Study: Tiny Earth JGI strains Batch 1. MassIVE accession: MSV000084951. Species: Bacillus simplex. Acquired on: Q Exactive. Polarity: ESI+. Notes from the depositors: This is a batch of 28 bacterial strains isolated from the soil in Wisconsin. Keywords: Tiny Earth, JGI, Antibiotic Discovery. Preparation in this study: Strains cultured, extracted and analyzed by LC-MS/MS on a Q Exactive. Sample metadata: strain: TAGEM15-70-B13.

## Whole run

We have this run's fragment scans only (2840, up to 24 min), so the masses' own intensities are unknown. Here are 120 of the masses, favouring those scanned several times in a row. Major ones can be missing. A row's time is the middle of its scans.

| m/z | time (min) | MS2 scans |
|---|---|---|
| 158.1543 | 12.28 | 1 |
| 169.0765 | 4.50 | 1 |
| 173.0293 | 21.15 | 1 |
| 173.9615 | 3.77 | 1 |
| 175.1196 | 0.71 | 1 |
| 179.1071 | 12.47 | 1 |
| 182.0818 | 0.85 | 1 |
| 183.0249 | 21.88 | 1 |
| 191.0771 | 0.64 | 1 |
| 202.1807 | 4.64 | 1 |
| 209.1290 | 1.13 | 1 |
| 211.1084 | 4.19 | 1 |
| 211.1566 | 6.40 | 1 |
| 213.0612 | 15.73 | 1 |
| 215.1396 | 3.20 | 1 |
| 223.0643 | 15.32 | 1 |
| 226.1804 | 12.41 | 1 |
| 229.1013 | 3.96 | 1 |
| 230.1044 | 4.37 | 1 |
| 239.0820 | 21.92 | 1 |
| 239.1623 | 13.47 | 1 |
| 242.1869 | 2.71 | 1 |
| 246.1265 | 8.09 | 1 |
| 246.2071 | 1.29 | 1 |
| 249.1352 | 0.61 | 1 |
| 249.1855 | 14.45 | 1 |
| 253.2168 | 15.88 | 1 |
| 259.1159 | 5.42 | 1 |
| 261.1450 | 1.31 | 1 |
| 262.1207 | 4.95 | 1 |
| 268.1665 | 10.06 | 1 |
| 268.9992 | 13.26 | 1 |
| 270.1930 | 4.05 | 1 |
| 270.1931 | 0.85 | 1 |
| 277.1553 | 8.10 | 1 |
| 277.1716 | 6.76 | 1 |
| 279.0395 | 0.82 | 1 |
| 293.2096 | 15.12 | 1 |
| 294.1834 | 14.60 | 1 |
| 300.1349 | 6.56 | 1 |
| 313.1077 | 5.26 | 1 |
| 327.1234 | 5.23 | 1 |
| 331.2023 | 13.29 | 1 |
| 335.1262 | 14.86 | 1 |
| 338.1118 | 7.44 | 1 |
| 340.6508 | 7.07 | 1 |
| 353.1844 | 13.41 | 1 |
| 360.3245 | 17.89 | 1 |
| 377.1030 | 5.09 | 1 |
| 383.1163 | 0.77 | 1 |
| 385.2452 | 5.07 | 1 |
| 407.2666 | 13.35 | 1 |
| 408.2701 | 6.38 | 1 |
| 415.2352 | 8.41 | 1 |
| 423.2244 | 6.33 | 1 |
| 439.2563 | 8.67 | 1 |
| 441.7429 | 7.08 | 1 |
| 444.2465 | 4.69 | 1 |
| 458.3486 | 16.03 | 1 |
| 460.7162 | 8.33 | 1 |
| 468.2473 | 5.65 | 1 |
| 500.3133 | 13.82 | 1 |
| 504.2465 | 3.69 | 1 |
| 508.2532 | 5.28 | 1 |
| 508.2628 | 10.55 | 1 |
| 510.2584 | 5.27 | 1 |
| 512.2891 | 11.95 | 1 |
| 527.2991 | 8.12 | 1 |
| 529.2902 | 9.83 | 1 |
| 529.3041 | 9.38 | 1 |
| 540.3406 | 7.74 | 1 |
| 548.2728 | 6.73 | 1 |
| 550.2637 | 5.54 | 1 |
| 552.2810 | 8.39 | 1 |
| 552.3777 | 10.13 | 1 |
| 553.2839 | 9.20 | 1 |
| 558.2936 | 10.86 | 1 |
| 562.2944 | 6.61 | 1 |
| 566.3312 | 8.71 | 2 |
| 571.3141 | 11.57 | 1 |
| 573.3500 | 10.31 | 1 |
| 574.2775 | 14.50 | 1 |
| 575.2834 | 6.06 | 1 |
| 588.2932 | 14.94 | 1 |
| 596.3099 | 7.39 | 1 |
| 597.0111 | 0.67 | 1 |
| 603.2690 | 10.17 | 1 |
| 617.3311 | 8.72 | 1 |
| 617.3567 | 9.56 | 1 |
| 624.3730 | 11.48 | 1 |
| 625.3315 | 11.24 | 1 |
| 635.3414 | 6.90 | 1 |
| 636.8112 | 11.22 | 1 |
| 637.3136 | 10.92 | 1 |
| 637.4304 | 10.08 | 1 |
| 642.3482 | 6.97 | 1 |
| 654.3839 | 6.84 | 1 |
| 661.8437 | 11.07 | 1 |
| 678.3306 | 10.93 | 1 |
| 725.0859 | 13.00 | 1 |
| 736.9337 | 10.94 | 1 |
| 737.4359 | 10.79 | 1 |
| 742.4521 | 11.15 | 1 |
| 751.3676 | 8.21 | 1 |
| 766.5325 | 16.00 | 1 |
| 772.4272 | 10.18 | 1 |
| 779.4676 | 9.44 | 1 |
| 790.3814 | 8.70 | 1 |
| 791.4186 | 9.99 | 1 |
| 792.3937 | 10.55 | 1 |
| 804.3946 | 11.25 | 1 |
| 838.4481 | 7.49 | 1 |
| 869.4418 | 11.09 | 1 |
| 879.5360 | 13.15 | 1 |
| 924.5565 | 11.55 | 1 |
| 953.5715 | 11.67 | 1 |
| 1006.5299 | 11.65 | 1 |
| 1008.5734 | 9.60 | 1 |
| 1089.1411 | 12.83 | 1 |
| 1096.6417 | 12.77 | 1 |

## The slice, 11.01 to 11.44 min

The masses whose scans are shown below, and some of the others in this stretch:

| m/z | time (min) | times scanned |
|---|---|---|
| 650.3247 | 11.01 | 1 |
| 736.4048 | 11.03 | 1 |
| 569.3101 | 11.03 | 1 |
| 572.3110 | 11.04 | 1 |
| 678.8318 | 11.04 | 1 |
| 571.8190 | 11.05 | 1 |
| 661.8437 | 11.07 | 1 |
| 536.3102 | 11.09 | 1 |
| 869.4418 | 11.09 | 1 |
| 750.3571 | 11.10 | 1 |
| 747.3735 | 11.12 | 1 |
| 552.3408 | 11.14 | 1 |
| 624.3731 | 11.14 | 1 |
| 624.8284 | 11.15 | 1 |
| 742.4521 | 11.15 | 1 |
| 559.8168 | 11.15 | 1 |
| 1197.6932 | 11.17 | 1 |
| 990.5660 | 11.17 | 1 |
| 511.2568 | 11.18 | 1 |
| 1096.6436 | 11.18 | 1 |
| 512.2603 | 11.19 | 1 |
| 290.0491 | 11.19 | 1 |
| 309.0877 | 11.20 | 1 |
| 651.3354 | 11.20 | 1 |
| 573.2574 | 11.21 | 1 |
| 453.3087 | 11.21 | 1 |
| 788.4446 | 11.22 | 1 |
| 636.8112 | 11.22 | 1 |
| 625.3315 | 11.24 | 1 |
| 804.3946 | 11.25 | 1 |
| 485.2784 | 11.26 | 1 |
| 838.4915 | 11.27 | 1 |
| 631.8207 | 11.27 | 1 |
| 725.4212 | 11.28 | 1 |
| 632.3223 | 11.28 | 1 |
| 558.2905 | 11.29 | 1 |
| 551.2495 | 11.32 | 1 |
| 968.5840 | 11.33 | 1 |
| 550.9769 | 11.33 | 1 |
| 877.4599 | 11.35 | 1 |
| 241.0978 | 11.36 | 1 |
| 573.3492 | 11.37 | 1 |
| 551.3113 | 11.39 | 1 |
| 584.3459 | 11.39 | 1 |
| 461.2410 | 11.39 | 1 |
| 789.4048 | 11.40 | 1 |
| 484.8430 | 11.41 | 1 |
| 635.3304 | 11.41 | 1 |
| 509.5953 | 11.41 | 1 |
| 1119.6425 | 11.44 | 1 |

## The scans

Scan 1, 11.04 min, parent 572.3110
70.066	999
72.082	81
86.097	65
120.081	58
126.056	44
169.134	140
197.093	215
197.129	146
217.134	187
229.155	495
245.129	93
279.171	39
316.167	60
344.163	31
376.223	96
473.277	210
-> Ion C29H42N5O7+, likely [M+H]+ of C29H41N5O7; structure open.
Annotated peaks: 70.066: C4H8N+; 72.082: C4H10N+; 86.097: C5H12N+; 120.081: C8H10N+; 126.056: C6H8NO2+; 169.134: C9H17N2O+; 197.093: C9H13N2O3+; 197.129: C10H17N2O2+; 217.134: C13H17N2O+; 229.155: C11H21N2O3+; 245.129: C14H17N2O2+; 316.167: C17H22N3O3+; 376.223: C20H30N3O4+; 473.277: C25H37N4O5+ (C4H5NO2 lost)

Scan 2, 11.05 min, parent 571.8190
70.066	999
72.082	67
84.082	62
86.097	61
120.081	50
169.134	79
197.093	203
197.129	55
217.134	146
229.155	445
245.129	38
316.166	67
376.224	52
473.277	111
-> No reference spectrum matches. No formula scored well. By mass alone: 169.134 C9H17N2O+, 120.081 C8H10N+, 86.097 C5H12N+, 84.082 C5H10N+.

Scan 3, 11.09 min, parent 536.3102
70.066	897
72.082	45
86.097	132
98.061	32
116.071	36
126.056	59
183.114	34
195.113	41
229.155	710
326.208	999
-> Ion C26H42N5O7+, likely [M+H]+ of C26H41N5O7; structure open.
Annotated peaks: 70.066: C4H8N+; 72.082: C4H10N+; 86.097: C5H12N+; 126.056: C6H8NO2+; 195.113: C10H15N2O2+; 229.155: C11H21N2O3+; 326.208: C16H28N3O4+
Candidates for C26H41N5O7 [M+H]+, with the chance of each: CC(C)CC(NC(=O)C1CCCN1C(=O)C1CCCN1C(=O)C(NC(=O)C1CCC(=O)N1)C(C)C)C(=O)O (in silico) 0.08; CCC(C)C(NC(=O)C1CCCN1C(=O)C1CCCN1C(=O)C(NC(=O)C1CCC(=O)N1)C(C)C)C(=O)O (in silico) 0.05; other 0.87

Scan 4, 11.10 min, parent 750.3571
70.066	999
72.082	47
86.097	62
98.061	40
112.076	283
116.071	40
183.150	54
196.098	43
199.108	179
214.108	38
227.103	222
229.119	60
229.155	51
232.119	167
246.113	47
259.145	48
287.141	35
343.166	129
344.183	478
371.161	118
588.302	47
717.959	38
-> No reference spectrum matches. No formula scored well. By mass alone: 112.076 C6H10NO+, 86.097 C5H12N+.

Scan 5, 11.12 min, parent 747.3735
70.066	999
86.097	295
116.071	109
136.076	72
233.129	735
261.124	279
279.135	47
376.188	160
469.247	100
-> Ion C39H51N6O9+, likely [M+H]+ of C39H50N6O9; structure open. Class: Polypeptides.
Annotated peaks: 70.066: C4H8N+; 86.097: C5H12N+; 116.071: C5H10NO2+; 136.076: C8H10NO+; 233.129: C13H17N2O2+; 261.124: C14H17N2O3+; 279.135: C14H19N2O4+; 376.188: C19H26N3O5+; 469.247: C25H33N4O5+
Candidates for C39H50N6O9 [M+H]+, with the chance of each: CC(C)CC(NC(=O)C(Cc1ccccc1)NC(=O)C1CCC(=O)N1)C(=O)N1CCCC1C(=O)NC(Cc1ccc(O)cc1)C(=O)N1CCCC1C(=O)O (in silico) 0.10; other 0.90

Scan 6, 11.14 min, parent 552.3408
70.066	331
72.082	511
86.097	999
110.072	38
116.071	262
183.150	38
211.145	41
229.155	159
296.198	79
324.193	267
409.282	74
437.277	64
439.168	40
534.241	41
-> Ion C27H46N5O7+, likely [M+H]+ of C27H45N5O7; structure open.
Annotated peaks: 70.066: C4H8N+; 72.082: C4H10N+; 86.097: C5H12N+; 116.071: C5H10NO2+; 211.145: C11H19N2O2+; 229.155: C11H21N2O3+; 296.198: C15H26N3O3+; 324.193: C16H26N3O4+; 409.282: C21H37N4O4+; 437.277: C22H37N4O5+

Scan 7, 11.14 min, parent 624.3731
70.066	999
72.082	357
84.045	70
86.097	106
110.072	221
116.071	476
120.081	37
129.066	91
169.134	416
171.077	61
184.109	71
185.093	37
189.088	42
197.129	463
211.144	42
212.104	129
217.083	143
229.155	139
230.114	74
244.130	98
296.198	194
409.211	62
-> Ion C29H50N7O8+, likely [M+H]+ of C29H49N7O8; structure open. Class: Carboxylic acids and derivatives.
Annotated peaks: 70.066: C4H8N+; 72.082: C4H10N+; 84.045: C4H6NO+; 86.097: C5H12N+; 110.072: C5H8N3+; 116.071: C5H10NO2+; 129.066: C5H9N2O2+; 169.134: C9H17N2O+; 171.077: C7H11N2O3+; 184.109: C8H14N3O2+; 189.088: C7H13N2O4+; 197.129: C10H17N2O2+; 211.144: C11H19N2O2+; 212.104: C9H14N3O3+; 217.083: C8H13N2O5+; 229.155: C11H21N2O3+; 230.114: C9H16N3O4+; 244.130: C10H18N3O4+; 296.198: C15H26N3O3+
Candidates for C29H49N7O8 [M+H]+, with the chance of each: CC(C)C1NC(=O)C(C(C)C)NC(=O)C(C(C)C)NC(=O)C2CCCN2C(=O)C(C(C)O)NC(=O)C(CCC(N)=O)NC1=O (in silico) 0.13; other 0.87

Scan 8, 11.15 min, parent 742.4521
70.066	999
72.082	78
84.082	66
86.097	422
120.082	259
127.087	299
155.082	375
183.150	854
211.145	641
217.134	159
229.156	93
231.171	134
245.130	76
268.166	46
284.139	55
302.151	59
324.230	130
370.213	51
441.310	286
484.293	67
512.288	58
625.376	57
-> Ion C38H60N7O8+, likely [M+H]+ of C38H59N7O8; structure open.
Annotated peaks: 70.066: C4H8N+; 72.082: C4H10N+; 84.082: C5H10N+; 86.097: C5H12N+; 120.082: C8H10N+; 127.087: C6H11N2O+; 155.082: C7H11N2O2+; 183.150: C10H19N2O+; 211.145: C11H19N2O2+; 217.134: C13H17N2O+; 229.156: C11H21N2O3+; 231.171: C11H23N2O3+; 245.130: C14H17N2O2+; 268.166: C13H22N3O3+; 302.151: C16H20N3O3+; 324.230: C17H30N3O3+; 370.213: C21H28N3O3+; 441.310: C22H41N4O5+; 512.288: C27H38N5O5+
Candidates for C38H59N7O8 [M+H]+, with the chance of each: CCC(C)C(NC(=O)C(NC(=O)C1CCCN1C(=O)C(Cc1ccccc1)NC(=O)C1CCCN1C(=O)CN)C(C)CC)C(=O)NC(C(=O)O)C(C)C 0.48; CCC(C)C(NC(=O)C1CCCN1C(=O)C(Cc1ccccc1)NC(=O)C1CCCN1C(=O)CN)C(=O)NC(CC(C)C)C(=O)NC(C(=O)O)C(C)C 0.12; other 0.40

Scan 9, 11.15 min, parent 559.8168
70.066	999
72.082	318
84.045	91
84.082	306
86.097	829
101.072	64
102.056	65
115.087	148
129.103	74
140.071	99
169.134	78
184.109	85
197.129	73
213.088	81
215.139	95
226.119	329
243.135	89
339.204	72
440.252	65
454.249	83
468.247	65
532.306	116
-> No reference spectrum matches. No formula scored well. By mass alone: 169.134 C9H17N2O+, 140.071 C7H10NO2+, 129.103 C6H13N2O+, 115.087 C5H11N2O+, 102.056 C4H8NO2+, 101.072 C4H9N2O+, 86.097 C5H12N+, 84.082 C5H10N+, 84.045 C4H6NO+. Possible markers: 86.097 (leucine or isoleucine immonium), 84.082 (lysine or pipecolate immonium).

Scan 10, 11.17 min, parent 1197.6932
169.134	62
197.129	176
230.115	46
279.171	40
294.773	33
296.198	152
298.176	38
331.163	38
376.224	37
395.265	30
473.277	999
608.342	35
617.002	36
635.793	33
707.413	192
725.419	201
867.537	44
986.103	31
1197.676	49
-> Tentative composition C58H93N12O15+.
Annotated peaks: 169.134: C9H17N2O+; 197.129: C10H17N2O2+; 230.115: C9H16N3O4+; 296.198: C15H26N3O3+

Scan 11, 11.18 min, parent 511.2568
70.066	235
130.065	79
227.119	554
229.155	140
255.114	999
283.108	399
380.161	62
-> Ion C27H35N4O6+, likely [M+H]+ of C27H34N4O6; structure open.
Annotated peaks: 70.066: C4H8N+; 130.065: C9H8N+; 227.119: C14H15N2O+; 229.155: C11H21N2O3+; 255.114: C15H15N2O2+; 283.108: C16H15N2O3+; 380.161: C21H22N3O4+

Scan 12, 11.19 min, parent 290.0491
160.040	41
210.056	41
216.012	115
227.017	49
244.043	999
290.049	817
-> Ion C14H12NO4S+, likely [M+H]+ of C14H11NO4S; structure open.
Annotated peaks: 160.040: C9H6NO2+; 210.056: C13H8NO2+ (CH4O2S lost); 216.012: C11H6NO2S+ (C3H6O2 lost); 227.017: C13H7O2S+ (CH5NO2 lost); 244.043: C13H10NO2S+ (CH2O2 lost); 290.049: C14H12NO4S+ precursor

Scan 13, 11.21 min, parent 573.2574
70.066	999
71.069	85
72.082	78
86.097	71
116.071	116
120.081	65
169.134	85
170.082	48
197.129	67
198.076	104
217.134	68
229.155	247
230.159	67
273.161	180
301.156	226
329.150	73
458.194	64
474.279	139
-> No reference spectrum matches. No formula scored well. By mass alone: 169.134 C9H17N2O+, 120.081 C8H10N+, 116.071 C5H10NO2+, 86.097 C5H12N+.

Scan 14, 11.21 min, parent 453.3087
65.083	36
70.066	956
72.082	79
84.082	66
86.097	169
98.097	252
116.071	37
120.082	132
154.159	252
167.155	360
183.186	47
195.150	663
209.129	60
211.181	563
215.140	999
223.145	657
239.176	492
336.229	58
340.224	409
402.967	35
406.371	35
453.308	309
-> Ion C23H41N4O5+, likely [M+H]+ of C23H40N4O5; structure open.
Annotated peaks: 70.066: C4H8N+; 72.082: C4H10N+; 84.082: C5H10N+; 86.097: C5H12N+; 98.097: C6H12N+; 120.082: C8H10N+; 154.159: C10H20N+; 167.155: C10H19N2+; 183.186: C11H23N2+; 195.150: C11H19N2O+; 209.129: C11H17N2O2+; 211.181: C12H23N2O+; 215.140: C10H19N2O3+; 223.145: C12H19N2O2+; 239.176: C13H23N2O2+; 336.229: C18H30N3O3+; 340.224: C17H30N3O4+; 453.308: C23H41N4O5+ precursor

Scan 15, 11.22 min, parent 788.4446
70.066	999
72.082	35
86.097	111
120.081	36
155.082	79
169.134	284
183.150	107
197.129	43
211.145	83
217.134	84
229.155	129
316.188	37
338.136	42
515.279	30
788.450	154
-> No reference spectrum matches. No formula scored well. By mass alone: 169.134 C9H17N2O+, 155.082 C7H11N2O2+.

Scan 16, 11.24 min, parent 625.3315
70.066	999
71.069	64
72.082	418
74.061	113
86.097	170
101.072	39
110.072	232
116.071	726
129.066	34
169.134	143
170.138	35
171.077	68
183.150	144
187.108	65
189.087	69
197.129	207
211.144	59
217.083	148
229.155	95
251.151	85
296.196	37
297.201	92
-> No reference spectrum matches. No formula scored well. By mass alone: 171.077 C7H11N2O3+, 169.134 C9H17N2O+, 116.071 C5H10NO2+, 110.072 C5H8N3+, 86.097 C5H12N+. Possible markers: 110.072 (histidine immonium), 86.097 (leucine or isoleucine immonium).

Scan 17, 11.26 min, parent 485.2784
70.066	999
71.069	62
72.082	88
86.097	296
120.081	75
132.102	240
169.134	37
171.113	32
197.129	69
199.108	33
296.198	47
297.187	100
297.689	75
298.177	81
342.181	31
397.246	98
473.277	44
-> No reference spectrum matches. No formula scored well. By mass alone: 132.102 C6H14NO2+, 120.081 C8H10N+, 86.097 C5H12N+. Possible markers: 86.097 (leucine or isoleucine immonium).

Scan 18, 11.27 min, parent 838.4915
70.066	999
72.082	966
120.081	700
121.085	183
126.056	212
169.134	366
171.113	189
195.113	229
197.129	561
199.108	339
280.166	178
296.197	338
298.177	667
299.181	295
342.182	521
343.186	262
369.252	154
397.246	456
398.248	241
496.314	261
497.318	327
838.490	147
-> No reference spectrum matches. No formula scored well. By mass alone: 171.113 C8H15N2O2+, 169.134 C9H17N2O+, 126.056 C6H8NO2+, 120.081 C8H10N+. Possible markers: 120.081 (phenylalanine immonium).

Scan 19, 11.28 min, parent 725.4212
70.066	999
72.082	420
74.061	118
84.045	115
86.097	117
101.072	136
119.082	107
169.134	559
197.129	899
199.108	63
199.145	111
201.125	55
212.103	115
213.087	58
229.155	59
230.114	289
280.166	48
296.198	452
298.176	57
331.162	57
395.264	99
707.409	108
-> Ion C33H57N8O10+, likely [M+H]+ of C33H56N8O10; structure open.
Annotated peaks: 70.066: C4H8N+; 72.082: C4H10N+; 74.061: C3H8NO+; 84.045: C4H6NO+; 86.097: C5H12N+; 101.072: C4H9N2O+; 119.082: C4H11N2O2+; 169.134: C9H17N2O+; 197.129: C10H17N2O2+; 199.108: C9H15N2O3+; 199.145: C10H19N2O2+; 201.125: C9H17N2O3+; 212.103: C9H14N3O3+; 213.087: C9H13N2O4+; 229.155: C11H21N2O3+; 230.114: C9H16N3O4+; 280.166: C14H22N3O3+; 296.198: C15H26N3O3+; 707.409: C33H55N8O9+ (H2O lost)

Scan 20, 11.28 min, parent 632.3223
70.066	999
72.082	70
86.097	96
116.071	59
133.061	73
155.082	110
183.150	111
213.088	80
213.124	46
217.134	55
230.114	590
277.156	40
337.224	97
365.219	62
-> Tentative composition C30H46N7O6S+. This spectrum alone may not be enough to confirm it.
Annotated peaks: 70.066: C4H8N+; 72.082: C4H10N+; 86.097: C5H12N+; 116.071: C5H10NO2+; 133.061: C4H9N2O3+; 155.082: C7H11N2O2+; 183.150: C10H19N2O+; 213.088: C9H13N2O4+; 213.124: C10H17N2O3+; 217.134: C13H17N2O+; 230.114: C9H16N3O4+; 277.156: C15H21N2O3+; 337.224: C17H29N4O3+; 365.219: C18H29N4O4+
Candidates for C30H45N7O6S [M+H]+, with the chance of each: CSCCC(NC(=O)C(C)N)C(=O)NC(CCCCN)C(=O)N1CCCC1C(=O)NC(Cc1c[nH]c2ccccc12)C(=O)O 0.22; other 0.78

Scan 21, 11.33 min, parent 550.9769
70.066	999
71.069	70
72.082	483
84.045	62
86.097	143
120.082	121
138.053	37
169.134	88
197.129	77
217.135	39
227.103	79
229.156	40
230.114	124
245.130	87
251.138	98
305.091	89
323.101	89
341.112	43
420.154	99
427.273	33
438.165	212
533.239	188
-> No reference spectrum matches. No formula scored well. By mass alone: 169.134 C9H17N2O+, 120.082 C8H10N+, 86.097 C5H12N+.

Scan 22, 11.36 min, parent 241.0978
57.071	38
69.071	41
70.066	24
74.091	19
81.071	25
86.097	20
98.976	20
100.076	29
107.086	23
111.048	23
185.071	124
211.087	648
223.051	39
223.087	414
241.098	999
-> Composition C14H13N2O2+; not identified further.
Annotated peaks: 185.071: C11H9N2O+ (C3H4O lost); 211.087: C13H11N2O+ (CH2O lost); 223.087: C14H11N2O+ (H2O lost); 241.098: C14H13N2O2+ precursor

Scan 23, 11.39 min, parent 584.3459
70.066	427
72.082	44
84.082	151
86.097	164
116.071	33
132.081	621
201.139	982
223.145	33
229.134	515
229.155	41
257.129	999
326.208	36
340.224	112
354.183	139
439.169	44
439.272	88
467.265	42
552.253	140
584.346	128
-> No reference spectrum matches. No formula scored well. By mass alone: 132.081 C9H10N+, 86.097 C5H12N+, 84.082 C5H10N+. Possible markers: 86.097 (leucine or isoleucine immonium), 84.082 (lysine or pipecolate immonium).

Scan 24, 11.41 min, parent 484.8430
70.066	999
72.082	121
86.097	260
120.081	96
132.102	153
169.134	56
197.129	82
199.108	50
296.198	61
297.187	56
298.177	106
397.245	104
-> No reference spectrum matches. No formula scored well. By mass alone: 169.134 C9H17N2O+, 132.102 C6H14NO2+, 120.081 C8H10N+, 86.097 C5H12N+. Possible markers: 86.097 (leucine or isoleucine immonium).

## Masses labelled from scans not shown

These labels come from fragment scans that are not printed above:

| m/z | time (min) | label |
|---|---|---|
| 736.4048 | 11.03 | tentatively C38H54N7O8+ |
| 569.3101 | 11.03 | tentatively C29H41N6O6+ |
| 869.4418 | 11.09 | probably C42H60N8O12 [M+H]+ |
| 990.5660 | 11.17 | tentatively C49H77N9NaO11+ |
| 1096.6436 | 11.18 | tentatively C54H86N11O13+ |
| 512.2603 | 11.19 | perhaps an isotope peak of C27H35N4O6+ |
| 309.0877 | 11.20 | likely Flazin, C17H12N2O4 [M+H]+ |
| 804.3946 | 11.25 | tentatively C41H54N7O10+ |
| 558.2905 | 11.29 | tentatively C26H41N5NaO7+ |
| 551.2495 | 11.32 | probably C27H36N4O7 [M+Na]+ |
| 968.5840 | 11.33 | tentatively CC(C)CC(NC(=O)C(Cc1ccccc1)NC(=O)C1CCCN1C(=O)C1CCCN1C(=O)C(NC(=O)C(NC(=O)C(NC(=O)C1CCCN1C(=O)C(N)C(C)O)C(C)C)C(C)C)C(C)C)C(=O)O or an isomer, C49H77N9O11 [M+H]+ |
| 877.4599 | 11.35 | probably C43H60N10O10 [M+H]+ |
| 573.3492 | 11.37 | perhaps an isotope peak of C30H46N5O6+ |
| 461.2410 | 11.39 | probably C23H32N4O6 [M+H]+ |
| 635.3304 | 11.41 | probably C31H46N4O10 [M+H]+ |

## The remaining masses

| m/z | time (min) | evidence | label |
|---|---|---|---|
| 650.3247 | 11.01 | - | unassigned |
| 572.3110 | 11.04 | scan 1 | probably C29H41N5O7 [M+H]+ |
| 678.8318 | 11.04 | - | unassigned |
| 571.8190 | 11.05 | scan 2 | unassigned |
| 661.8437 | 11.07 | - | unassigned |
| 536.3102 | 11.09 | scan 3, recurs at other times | probably C26H41N5O7 [M+H]+ (perhaps background, or a peak's tail) |
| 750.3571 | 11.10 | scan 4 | unassigned |
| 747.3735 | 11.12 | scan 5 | probably C39H50N6O9 [M+H]+ |
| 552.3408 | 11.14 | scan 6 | probably C27H45N5O7 [M+H]+ |
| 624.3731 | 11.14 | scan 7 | probably C29H49N7O8 [M+H]+ |
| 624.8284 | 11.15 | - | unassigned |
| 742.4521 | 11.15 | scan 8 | probably C38H59N7O8 [M+H]+ |
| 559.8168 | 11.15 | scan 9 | unassigned |
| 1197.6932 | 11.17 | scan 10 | tentatively C58H93N12O15+ |
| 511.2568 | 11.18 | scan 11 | probably C27H34N4O6 [M+H]+ |
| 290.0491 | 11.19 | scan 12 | probably C14H11NO4S [M+H]+ |
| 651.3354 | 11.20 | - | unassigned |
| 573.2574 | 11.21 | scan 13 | unassigned |
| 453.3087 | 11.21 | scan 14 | probably C23H40N4O5 [M+H]+ |
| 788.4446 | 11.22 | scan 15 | unassigned |
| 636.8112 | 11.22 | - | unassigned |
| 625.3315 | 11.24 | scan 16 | unassigned |
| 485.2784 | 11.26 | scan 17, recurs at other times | unassigned (perhaps background, or a peak's tail) |
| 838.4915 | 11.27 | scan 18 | unassigned |
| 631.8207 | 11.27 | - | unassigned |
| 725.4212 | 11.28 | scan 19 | probably C33H56N8O10 [M+H]+ |
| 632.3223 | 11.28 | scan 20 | tentatively C30H46N7O6S+ |
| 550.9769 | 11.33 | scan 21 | unassigned |
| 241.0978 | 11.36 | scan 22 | C14H13N2O2+ |
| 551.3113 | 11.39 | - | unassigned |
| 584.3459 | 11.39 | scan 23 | unassigned |
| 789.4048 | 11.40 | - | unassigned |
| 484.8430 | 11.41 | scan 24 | unassigned |
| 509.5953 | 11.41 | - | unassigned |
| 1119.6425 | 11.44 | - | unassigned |